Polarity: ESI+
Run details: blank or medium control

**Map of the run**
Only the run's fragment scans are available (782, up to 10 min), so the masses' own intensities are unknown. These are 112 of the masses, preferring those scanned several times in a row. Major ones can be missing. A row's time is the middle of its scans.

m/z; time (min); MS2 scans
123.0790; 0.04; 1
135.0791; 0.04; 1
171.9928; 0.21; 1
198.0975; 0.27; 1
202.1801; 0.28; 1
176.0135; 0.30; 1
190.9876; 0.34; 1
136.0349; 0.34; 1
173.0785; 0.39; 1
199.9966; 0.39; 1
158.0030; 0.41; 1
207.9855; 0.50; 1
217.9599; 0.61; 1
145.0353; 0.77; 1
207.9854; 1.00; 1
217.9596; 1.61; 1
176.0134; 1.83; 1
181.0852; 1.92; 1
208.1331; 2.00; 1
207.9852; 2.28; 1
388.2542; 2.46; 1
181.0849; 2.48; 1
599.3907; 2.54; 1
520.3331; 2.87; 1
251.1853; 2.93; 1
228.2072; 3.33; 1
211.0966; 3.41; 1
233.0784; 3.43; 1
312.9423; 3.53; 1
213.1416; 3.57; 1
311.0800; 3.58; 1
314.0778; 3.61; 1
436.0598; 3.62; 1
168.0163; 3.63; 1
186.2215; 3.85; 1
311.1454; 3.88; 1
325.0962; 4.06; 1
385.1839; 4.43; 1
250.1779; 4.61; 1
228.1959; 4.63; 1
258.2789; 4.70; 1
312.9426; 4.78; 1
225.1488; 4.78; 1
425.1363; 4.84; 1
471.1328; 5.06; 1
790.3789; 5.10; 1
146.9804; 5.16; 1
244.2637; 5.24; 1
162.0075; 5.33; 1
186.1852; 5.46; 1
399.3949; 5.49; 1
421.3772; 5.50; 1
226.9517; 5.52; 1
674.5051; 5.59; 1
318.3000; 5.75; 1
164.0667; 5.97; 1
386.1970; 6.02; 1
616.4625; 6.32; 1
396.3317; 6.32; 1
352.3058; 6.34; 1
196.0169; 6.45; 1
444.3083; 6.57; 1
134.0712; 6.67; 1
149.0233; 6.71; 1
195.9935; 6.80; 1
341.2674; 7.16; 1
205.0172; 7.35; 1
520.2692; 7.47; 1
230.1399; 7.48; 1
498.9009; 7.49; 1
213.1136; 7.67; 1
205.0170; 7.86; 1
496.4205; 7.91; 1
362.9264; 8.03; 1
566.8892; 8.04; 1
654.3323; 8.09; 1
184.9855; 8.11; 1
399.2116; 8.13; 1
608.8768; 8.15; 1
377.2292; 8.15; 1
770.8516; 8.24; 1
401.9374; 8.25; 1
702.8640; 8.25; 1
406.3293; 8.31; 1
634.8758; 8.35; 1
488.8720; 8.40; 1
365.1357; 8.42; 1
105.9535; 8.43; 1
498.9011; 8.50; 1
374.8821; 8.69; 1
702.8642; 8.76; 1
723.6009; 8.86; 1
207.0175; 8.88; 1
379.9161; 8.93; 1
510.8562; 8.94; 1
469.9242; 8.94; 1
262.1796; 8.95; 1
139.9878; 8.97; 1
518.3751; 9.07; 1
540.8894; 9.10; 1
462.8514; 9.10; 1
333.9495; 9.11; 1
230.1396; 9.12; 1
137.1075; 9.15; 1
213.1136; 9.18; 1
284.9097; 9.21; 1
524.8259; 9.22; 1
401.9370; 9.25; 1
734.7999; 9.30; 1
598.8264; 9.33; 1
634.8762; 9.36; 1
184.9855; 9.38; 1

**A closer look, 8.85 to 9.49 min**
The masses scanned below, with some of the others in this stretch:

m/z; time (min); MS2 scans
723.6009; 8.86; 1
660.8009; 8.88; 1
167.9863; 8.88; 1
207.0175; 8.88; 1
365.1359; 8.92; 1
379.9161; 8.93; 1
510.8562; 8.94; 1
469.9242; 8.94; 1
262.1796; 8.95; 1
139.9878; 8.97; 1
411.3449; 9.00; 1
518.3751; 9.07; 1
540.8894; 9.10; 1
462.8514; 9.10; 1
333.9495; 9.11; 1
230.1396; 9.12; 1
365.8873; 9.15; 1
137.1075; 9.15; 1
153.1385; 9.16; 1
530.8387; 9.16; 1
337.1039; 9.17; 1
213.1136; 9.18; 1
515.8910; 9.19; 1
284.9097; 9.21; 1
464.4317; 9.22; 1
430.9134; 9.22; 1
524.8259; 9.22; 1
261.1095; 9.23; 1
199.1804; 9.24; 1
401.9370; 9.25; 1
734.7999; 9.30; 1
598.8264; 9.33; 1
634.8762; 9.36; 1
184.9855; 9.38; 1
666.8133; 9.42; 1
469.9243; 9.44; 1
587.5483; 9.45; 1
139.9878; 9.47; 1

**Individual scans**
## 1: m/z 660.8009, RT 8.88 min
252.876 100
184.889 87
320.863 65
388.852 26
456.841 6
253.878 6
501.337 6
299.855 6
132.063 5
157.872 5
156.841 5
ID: Likely inorganic or metal-containing ion. (p = 0.80)

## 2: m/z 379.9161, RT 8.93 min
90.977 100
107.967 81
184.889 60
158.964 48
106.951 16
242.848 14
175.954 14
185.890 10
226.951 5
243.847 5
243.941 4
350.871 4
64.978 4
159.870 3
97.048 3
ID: Likely inorganic or metal-containing ion. (p = 0.80)

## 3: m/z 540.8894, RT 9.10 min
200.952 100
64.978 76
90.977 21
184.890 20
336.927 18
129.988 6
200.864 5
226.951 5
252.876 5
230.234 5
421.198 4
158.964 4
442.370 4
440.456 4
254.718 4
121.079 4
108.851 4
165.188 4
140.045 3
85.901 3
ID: Likely inorganic or metal-containing ion. (p = 0.80)

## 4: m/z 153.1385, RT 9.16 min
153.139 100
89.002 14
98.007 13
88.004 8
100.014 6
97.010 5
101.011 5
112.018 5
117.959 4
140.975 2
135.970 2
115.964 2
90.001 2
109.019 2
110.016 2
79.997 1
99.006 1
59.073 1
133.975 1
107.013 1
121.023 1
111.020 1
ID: Best ion formula, uncertain: C9H17N2+. Another ion of the same compound would help confirm this.

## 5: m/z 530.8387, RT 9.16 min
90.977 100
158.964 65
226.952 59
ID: Probably not a sample metabolite as such: salt cluster ion, C5H9O12Cl2Na7K+. (p = 0.85)

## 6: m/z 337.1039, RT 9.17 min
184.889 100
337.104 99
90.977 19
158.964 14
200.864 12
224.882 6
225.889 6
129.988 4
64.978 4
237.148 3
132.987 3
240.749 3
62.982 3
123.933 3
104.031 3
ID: Best ion formula, uncertain: C18H18NaO5+. Another ion of the same compound would help confirm this. Some main peaks are unassigned, so the spectrum may be mixed.

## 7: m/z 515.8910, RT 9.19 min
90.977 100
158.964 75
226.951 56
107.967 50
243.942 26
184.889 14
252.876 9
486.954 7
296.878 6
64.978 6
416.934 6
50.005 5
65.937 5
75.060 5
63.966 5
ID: Likely inorganic or metal-containing ion. (p = 0.80)

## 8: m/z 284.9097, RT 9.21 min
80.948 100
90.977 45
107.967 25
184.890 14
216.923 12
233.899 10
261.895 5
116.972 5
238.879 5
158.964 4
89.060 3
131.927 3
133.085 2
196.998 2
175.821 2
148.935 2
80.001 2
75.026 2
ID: Likely inorganic or metal-containing ion. (p = 0.80)

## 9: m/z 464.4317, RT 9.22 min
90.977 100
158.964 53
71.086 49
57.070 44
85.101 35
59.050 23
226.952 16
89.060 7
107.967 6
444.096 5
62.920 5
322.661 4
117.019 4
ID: Best ion formula, uncertain: C26H58NO5+. This scan alone may not settle the call. Some main peaks are unassigned, so the spectrum may be mixed.

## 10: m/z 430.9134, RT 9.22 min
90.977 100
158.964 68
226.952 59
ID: Likely salt cluster ion. (p = 0.80)

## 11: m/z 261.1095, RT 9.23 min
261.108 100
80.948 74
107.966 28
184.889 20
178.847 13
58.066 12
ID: Ranked ion formulas (unconfirmed): C11H21N2OS2+ 0.18.

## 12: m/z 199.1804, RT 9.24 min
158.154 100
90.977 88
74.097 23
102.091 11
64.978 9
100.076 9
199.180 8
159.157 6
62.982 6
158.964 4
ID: Best ion formula, uncertain: C11H23N2O+. (p = 0.89).
Peaks:
74.097: C4H12N+
100.076: C5H10NO+
102.091: C5H12NO+
158.154: C9H20NO+
199.180: precursor

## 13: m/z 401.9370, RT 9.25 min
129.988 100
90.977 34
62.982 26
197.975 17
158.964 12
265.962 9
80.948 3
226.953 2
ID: Likely inorganic or metal-containing ion. (p = 0.80)

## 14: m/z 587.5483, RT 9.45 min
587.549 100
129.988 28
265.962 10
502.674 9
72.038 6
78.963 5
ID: Ion formula C36H72N2NaO2+; adduct and structure open. Another ion of the same compound would help confirm this.

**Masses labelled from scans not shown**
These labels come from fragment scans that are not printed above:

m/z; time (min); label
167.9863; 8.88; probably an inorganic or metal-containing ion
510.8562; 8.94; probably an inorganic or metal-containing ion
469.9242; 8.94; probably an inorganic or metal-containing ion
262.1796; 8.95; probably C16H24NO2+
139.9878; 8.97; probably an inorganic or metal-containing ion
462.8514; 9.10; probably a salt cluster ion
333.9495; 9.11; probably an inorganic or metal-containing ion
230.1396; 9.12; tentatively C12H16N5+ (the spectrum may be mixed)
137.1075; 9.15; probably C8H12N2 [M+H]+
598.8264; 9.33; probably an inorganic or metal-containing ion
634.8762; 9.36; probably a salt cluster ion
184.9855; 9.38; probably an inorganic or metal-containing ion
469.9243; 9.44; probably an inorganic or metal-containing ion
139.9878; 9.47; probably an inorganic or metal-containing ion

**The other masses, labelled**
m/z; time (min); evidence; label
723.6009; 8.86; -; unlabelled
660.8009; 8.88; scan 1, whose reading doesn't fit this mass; unlabelled
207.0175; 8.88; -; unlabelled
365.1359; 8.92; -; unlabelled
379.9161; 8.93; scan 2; probably an inorganic or metal-containing ion
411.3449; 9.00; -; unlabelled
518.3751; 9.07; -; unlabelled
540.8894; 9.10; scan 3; probably an inorganic or metal-containing ion
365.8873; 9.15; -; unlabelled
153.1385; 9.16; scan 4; tentatively C9H17N2+
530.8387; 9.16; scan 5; probably a salt cluster ion
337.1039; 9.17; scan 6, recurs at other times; tentatively C18H18NaO5+ (the spectrum may be mixed) (perhaps background, or a peak's tail)
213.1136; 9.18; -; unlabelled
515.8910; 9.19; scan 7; probably an inorganic or metal-containing ion
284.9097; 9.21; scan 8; probably an inorganic or metal-containing ion
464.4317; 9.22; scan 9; tentatively C26H58NO5+ (the spectrum may be mixed)
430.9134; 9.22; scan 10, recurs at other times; probably a salt cluster ion (perhaps background, or a peak's tail)
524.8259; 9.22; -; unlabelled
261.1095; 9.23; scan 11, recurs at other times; unlabelled (perhaps background, or a peak's tail)
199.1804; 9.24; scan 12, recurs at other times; tentatively C11H23N2O+ (perhaps background, or a peak's tail)
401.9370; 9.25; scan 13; probably an inorganic or metal-containing ion
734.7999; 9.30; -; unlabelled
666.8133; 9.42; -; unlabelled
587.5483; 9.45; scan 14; probably C36H72N2NaO2+